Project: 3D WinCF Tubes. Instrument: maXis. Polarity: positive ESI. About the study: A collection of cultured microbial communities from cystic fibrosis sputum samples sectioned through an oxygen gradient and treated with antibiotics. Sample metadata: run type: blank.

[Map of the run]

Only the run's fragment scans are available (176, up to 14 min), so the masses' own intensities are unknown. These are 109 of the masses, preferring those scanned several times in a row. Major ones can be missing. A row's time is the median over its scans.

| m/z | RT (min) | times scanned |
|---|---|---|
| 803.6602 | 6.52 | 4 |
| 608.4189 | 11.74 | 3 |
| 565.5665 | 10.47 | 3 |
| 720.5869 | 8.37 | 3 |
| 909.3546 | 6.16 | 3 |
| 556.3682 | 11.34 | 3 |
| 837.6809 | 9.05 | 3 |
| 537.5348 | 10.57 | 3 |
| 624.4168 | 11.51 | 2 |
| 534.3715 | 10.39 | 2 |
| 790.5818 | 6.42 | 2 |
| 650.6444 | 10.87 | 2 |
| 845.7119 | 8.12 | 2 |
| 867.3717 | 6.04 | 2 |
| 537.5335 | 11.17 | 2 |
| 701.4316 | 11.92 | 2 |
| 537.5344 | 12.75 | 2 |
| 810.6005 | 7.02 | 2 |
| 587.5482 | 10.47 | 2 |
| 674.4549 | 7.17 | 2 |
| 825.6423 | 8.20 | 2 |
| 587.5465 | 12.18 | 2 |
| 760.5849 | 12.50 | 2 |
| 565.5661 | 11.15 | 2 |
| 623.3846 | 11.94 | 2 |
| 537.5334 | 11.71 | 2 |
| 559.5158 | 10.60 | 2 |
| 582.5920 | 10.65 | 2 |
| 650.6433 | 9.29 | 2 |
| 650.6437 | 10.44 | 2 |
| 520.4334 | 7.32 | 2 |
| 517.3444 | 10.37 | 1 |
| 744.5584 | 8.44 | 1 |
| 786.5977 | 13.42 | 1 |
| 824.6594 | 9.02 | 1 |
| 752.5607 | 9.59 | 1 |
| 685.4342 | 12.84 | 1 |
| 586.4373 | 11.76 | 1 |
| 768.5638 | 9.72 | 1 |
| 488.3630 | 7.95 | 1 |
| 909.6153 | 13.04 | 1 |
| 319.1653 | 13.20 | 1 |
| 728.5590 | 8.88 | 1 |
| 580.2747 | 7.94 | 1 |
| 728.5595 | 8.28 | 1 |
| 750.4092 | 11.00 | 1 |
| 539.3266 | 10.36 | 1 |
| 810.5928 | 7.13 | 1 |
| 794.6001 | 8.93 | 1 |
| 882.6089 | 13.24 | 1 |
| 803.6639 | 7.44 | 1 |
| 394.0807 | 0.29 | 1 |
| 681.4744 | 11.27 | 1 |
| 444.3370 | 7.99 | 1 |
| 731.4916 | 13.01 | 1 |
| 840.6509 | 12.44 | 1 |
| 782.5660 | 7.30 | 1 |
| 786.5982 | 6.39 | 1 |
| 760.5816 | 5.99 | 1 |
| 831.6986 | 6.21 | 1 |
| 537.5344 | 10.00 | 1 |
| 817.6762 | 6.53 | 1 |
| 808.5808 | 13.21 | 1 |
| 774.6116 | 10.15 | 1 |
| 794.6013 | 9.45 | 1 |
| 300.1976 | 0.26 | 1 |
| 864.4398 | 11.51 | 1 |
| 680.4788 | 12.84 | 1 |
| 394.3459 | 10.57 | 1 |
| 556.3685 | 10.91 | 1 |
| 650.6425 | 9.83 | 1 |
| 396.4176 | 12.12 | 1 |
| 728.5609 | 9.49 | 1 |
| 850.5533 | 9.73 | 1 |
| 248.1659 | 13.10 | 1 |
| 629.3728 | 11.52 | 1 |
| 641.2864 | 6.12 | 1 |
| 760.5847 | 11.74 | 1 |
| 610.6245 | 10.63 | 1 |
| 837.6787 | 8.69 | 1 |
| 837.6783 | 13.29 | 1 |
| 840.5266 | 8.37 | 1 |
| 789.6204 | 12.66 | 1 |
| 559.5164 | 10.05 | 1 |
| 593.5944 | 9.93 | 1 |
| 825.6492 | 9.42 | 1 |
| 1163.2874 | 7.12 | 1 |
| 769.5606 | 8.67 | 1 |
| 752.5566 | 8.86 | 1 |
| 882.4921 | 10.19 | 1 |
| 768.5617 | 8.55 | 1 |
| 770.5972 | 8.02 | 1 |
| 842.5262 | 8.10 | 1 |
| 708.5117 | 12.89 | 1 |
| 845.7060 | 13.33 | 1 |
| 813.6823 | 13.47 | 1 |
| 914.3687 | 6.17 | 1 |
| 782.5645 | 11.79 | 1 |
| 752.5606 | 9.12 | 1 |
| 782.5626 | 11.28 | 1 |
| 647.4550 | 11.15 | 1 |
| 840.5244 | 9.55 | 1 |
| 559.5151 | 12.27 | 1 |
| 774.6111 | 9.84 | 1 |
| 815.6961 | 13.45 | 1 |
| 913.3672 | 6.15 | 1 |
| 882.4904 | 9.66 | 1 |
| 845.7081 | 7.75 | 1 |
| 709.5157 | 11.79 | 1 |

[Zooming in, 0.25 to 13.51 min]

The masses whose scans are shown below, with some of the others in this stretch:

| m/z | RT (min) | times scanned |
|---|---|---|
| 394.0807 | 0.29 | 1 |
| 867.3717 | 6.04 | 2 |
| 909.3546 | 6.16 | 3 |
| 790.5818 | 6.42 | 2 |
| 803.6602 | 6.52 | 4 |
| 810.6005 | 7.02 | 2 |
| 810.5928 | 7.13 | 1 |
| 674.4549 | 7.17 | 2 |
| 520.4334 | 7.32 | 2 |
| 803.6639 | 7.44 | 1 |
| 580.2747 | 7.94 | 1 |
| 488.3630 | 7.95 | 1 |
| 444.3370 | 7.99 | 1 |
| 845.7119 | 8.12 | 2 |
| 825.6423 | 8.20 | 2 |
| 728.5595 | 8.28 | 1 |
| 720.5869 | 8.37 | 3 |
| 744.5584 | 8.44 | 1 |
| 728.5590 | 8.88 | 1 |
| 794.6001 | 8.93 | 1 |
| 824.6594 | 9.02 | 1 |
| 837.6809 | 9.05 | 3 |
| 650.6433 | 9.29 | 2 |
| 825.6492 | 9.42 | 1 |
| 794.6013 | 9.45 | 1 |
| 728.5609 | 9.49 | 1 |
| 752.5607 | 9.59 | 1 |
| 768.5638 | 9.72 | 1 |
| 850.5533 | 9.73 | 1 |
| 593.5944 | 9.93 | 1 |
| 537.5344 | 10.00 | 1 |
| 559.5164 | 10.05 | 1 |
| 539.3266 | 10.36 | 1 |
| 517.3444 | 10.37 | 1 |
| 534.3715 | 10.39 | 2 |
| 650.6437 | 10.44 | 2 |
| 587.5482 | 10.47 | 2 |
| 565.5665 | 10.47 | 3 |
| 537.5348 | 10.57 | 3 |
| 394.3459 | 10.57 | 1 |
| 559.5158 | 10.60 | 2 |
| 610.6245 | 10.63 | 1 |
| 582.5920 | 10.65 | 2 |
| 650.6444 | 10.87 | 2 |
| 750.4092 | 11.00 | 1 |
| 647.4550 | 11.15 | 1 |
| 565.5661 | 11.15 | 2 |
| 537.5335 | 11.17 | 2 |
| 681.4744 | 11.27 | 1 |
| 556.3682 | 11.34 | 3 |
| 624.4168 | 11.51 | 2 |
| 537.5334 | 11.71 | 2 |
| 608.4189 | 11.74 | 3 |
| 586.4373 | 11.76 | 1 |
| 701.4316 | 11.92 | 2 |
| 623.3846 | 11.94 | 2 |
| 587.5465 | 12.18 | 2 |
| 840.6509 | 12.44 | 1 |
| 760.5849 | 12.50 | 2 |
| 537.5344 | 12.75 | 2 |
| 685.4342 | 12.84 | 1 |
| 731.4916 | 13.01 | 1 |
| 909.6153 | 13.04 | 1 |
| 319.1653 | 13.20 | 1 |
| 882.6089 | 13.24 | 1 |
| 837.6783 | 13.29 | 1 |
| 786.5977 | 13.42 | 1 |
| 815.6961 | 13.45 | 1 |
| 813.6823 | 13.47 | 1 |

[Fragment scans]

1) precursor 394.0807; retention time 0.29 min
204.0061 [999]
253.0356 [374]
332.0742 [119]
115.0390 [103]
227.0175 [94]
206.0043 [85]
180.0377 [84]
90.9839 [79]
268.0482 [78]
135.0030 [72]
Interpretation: Low-mass fragments fit 115.0390 C5H7O3+. Formula: undetermined. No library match.

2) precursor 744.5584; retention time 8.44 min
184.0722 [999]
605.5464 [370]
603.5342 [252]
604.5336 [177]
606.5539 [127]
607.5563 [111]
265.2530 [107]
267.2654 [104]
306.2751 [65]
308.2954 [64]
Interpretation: Losses from the precursor: C2H8NO4P to 603.5342. Fragment formulas: 605.5464 C39H73O4+, 603.5342 C39H71O4+, 267.2654 C18H35O+, 265.2530 C18H33O+. Ion formula probably C41H79NO8P+. (p = 0.57) Class: Glycerophospholipids.

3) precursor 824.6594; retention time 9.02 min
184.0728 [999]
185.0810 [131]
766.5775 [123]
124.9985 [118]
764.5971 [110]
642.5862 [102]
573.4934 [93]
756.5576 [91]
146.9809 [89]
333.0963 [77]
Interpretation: Tentatively the lipid PC O-40:4 (C48H90NO7P, [M+H]+). This scan alone may not settle the call. (p = 0.67)

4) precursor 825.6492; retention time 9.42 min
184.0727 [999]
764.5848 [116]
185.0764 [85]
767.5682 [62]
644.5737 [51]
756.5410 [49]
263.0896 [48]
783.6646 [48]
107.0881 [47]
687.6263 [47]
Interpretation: Ion C47H90N2O7P+, likely [M+H]+ of C47H89N2O7P; structure open. (p = 0.71)

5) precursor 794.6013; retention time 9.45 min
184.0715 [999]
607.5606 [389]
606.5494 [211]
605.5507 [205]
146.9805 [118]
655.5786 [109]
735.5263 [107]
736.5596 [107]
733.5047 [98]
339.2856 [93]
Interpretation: Losses from the precursor: C3H9N to 735.5263. Tentatively the lipid PC O-38:5 (C46H84NO7P, [M+H]+). (p = 0.57)

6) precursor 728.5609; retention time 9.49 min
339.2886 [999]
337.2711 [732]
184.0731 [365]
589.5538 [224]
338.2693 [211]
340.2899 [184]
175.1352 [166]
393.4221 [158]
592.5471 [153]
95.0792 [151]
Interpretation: Fragment formulas: 589.5538 C39H73O3+, 339.2886 C21H39O3+, 338.2693 C20H36NO3+, 337.2711 C21H37O3+. Ion formula probably C41H79NO7P+. (p = 0.57) Class: Glycerophospholipids.

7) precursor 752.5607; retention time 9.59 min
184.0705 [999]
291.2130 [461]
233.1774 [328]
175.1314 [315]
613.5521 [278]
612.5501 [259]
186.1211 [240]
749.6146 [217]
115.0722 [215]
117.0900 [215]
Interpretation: Assigned ions: 613.5521 C41H73O3+, 175.1314 C9H19O3+. Ion formula probably C43H79NO7P+.

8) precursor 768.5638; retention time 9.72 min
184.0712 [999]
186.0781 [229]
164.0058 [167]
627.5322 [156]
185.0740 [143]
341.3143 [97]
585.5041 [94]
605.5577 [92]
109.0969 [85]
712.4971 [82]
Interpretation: Peaks explained: 712.4971 C38H71N3O7P+, 341.3143 C20H41N2O2+. Tentatively the lipid SM 37:6;O3 (C42H75N2O7P, [M+NH4]+). (p = 0.57)

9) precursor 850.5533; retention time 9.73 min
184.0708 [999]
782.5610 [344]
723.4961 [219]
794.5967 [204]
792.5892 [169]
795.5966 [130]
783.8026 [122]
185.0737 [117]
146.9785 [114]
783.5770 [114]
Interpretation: Ion formula probably C45H82NNaO10P+. Another ion of the same compound would help confirm this. (p = 0.52)

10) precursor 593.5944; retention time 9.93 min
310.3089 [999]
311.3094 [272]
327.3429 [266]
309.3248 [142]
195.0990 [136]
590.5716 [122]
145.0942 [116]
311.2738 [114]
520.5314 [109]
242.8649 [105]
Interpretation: Fragment formulas: 311.2738 C23H35+, 310.3089 C20H40NO+, 309.3248 C20H41N2+. Ion formula probably C38H77N2O2+. (p = 0.57).
Structure candidates for C38H76N2O2 [M+H]+, most likely first: CCCCCCCCCCCCCCCCCC(=O)NCCNC(=O)CCCCCCCCCCCCCCCCC, p=38% | other, p=62%

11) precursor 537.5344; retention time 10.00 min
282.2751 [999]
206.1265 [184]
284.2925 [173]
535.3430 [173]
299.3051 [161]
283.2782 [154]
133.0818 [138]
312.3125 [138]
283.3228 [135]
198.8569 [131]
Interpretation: Ion formula probably C34H69N2O2+. This scan alone may not settle the call. Much of the strong signal is not assigned to this ion.

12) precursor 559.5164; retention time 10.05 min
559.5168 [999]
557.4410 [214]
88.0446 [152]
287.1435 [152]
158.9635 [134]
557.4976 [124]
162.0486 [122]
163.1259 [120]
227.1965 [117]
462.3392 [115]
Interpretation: Ion formula probably C34H68N2NaO2+. Another ion of the same compound would help confirm this.

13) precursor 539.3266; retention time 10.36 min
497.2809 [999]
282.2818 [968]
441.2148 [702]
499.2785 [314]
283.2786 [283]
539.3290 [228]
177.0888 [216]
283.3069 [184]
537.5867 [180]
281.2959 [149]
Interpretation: Losses from the precursor: C3H6 to 497.2809. Ion formula probably C31H49NaO4P+. Another ion of the same compound would help confirm this. Much of the strong signal is not assigned to this ion.

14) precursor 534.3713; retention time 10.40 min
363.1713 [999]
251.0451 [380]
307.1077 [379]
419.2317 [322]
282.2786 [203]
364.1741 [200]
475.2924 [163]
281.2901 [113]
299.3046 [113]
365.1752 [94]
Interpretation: Fragment formulas: 475.2924 C28H44O4P+, 419.2317 C24H36O4P+, 363.1713 C20H28O4P+, 307.1077 C16H20O4P+, 282.2786 C18H36NO+, 251.0451 C12H12O4P+. Ion formula probably C31H53NO4P+. (p = 0.75)

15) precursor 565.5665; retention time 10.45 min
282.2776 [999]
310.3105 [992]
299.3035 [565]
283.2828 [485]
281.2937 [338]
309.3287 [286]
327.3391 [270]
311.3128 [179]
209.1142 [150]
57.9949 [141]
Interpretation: Fragments: 310.3105 C20H40NO+, 282.2776 C18H36NO+. Ion formula probably C36H73N2O2+.

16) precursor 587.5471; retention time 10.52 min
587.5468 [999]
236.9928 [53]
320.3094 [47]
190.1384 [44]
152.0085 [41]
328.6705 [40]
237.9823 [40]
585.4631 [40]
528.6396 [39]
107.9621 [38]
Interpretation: Ion formula probably C36H72N2NaO2+. Another ion of the same compound would help confirm this.

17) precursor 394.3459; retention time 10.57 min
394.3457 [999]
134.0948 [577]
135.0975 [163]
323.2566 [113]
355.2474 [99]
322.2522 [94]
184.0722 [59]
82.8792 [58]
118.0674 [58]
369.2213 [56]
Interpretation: Fragments: 322.2522 C23H32N+, 134.0948 C9H12N+. Ion C28H44N+, likely [M+H]+ of C28H43N; structure open. (p = 0.87)

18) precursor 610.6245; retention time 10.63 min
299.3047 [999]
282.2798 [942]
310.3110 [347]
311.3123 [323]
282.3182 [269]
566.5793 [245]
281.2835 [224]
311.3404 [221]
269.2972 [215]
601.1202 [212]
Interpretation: Formula candidates: C38H80N3O2+ 0.11. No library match.

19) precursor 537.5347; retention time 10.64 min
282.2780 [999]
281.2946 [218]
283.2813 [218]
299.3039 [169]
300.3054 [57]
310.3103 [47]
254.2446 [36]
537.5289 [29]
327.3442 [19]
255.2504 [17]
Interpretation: Ion formula probably C34H69N2O2+. This scan alone may not settle the call. (p = 0.73).
Structure candidates for C34H68N2O2 [M+H]+, most likely first: N-[2-(hexadecanoylamino)ethyl]hexadecanamide, CCCCCCCCCCCCCCCC(=O)NCCNC(=O)CCCCCCCCCCCCCCC, p=24% | 2-hexyl-N-[2-(2-hexyldecanoylamino)ethyl]decanamide, CCCCCCCCC(CCCCCC)C(=O)NCCNC(=O)C(CCCCCC)CCCCCCCC, p=4% | other, p=72%

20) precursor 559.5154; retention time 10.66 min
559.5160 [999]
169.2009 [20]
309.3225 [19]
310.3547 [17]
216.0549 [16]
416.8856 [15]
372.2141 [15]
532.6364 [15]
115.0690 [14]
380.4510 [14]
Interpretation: Ion formula probably C34H68N2NaO2+. Another ion of the same compound would help confirm this.

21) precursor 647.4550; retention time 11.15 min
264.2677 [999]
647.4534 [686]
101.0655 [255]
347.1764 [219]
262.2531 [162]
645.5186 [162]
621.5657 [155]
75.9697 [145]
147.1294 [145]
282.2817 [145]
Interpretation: Ion formula probably C36H64NaO8+. Another ion of the same compound would help confirm this. Much of the strong signal is not assigned to this ion.

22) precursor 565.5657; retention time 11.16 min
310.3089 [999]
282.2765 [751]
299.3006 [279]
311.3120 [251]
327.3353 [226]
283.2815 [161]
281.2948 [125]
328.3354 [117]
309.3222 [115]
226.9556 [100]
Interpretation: Tentatively N-[2-(hexadecanoylamino)ethyl]octadecanamide, CCCCCCCCCCCCCCCCCC(=O)NCCNC(=O)CCCCCCCCCCCCCCC or a related isomer (C36H72N2O2, [M+H]+). This scan alone may not settle the call. (p = 0.69)

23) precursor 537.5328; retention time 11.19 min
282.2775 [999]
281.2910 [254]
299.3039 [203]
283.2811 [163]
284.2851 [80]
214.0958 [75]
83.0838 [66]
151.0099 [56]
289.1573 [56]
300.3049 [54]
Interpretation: Ion C34H69N2O2+, likely [M+H]+ of C34H68N2O2; structure open. This scan alone may not settle the call. (p = 0.72).
Structure candidates for C34H68N2O2 [M+H]+, most likely first: N-[2-(hexadecanoylamino)ethyl]hexadecanamide, CCCCCCCCCCCCCCCC(=O)NCCNC(=O)CCCCCCCCCCCCCCC, p=15% | other, p=85%

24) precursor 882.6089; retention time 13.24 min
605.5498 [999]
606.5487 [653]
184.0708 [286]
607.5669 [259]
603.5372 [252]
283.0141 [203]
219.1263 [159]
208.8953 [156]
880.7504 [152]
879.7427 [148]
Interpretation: phosphatidylinositol; PI 36:1; C45H85O13P; [M+NH4]+. Sum composition; the individual chains are not resolved.

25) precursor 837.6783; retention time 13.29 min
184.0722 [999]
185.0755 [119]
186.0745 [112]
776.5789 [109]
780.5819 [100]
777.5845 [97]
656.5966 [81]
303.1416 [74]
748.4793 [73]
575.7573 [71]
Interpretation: Ion formula C47H95N2NaO6P+; adduct and structure open. Another ion of the same compound would help confirm this. (p = 0.93)

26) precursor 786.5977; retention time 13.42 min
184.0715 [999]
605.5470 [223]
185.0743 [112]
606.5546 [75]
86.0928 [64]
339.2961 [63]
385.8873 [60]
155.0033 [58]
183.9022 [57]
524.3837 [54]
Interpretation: Peaks explained: 605.5470 C39H73O4+, 524.3837 C30H55NO4P+. PC 36:2, C44H84NO8P, [M+H]+; phosphatidylcholine by its class-specific fragments.

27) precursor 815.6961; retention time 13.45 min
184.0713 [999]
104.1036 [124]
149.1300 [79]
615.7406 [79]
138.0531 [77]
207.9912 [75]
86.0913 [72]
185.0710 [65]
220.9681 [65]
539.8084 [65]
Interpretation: Fragments are those of a sphingomyelin. Mass fits SM 42:1;O2, C47H95N2O6P, as [M+H]+.

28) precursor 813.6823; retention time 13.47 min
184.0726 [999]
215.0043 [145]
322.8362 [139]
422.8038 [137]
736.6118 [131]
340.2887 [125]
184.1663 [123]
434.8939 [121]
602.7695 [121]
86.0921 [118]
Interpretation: SM 42:2;O2, C47H93N2O6P, [M+H]+; sphingomyelin by its class-specific fragments.

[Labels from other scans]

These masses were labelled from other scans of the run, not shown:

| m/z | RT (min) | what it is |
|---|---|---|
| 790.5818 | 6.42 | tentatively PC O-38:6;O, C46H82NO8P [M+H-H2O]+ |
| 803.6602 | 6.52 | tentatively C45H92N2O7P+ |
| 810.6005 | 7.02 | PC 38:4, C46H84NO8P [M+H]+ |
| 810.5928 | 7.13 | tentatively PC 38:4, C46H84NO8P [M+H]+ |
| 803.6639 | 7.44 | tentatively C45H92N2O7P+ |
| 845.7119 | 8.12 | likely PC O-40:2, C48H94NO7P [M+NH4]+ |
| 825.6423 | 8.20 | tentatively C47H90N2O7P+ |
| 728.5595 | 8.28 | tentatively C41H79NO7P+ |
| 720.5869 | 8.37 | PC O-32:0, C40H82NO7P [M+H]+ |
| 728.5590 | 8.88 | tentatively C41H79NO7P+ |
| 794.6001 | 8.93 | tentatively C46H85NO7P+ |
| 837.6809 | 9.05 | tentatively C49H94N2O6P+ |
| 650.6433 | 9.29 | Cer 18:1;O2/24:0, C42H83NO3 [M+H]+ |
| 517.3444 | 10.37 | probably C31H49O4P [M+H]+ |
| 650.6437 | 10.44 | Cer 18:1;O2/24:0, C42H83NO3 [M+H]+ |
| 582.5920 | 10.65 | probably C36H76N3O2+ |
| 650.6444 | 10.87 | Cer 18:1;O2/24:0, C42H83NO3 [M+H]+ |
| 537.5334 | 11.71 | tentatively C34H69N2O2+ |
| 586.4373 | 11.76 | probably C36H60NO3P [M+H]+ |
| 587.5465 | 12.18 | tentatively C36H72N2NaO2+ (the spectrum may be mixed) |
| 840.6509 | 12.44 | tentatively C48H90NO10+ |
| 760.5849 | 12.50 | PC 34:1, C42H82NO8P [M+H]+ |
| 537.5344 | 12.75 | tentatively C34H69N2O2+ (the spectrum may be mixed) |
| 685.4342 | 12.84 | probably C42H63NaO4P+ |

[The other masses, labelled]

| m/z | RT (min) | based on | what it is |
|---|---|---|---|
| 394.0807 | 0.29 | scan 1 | not assigned |
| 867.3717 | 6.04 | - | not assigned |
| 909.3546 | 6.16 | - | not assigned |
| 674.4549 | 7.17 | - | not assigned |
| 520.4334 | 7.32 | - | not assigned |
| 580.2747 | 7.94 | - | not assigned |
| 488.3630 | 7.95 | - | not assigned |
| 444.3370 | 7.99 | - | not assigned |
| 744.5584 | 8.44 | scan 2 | tentatively C41H79NO8P+ |
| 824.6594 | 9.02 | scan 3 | tentatively PC O-40:4, C48H90NO7P [M+H]+ |
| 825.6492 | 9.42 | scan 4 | probably C47H89N2O7P [M+H]+ |
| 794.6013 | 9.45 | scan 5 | tentatively PC O-38:5, C46H84NO7P [M+H]+ |
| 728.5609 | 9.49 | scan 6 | tentatively C41H79NO7P+ |
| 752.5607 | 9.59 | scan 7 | tentatively C43H79NO7P+ |
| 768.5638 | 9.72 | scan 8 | tentatively SM 37:6;O3, C42H75N2O7P [M+NH4]+ |
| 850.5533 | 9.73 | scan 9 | tentatively C45H82NNaO10P+ |
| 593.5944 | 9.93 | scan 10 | tentatively C38H77N2O2+ |
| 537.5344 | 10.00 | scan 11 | tentatively C34H69N2O2+ (the spectrum may be mixed) |
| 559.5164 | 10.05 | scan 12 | tentatively C34H68N2NaO2+ |
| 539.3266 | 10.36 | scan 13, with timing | probably [M+Na]+ of the molecule that gives 517.3444 (C31H49O4P) |
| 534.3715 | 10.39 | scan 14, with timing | probably [M+NH4]+ of the molecule that gives 517.3444 (C31H49O4P) |
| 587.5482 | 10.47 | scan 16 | tentatively C36H72N2NaO2+ |
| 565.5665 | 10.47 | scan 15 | tentatively C36H73N2O2+ |
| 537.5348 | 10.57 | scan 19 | tentatively C34H69N2O2+ |
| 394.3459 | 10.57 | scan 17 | probably C28H43N [M+H]+ |
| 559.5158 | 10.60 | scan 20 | tentatively C34H68N2NaO2+ |
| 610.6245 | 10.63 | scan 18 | not assigned |
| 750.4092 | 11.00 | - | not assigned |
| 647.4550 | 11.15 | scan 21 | tentatively C36H64NaO8+ (the spectrum may be mixed) |
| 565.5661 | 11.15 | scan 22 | tentatively N-[2-(hexadecanoylamino)ethyl]octadecanamide or an isomer, C36H72N2O2 [M+H]+, usually a lab contaminant |
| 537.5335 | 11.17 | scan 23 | probably C34H68N2O2 [M+H]+ |
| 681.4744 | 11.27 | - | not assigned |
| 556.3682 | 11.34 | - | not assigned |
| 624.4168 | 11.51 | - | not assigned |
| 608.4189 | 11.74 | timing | probably [M+Na]+ of the molecule that gives 586.4373 (C36H60NO3P) |
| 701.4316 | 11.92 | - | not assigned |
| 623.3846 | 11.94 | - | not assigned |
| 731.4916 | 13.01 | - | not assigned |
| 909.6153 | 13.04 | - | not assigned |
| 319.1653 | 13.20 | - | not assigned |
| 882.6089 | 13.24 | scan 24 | PI 36:1, C45H85O13P [M+NH4]+ |
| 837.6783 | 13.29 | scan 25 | probably C47H95N2NaO6P+ |
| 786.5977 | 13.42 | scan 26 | PC 36:2, C44H84NO8P [M+H]+ |
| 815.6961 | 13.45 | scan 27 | SM 42:1;O2, C47H95N2O6P [M+H]+ |
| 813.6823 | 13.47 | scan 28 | SM 42:2;O2, C47H93N2O6P [M+H]+ |

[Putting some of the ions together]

- At 10.37 min, 3 masses probably come from one molecule, C31H49O4P: 517.3444 [M+H]+, 539.3266 [M+Na]+ and 534.3715 [M+NH4]+.
- At 11.76 min, 2 masses probably come from one molecule, C36H60NO3P: 586.4373 [M+H]+ and 608.4189 [M+Na]+.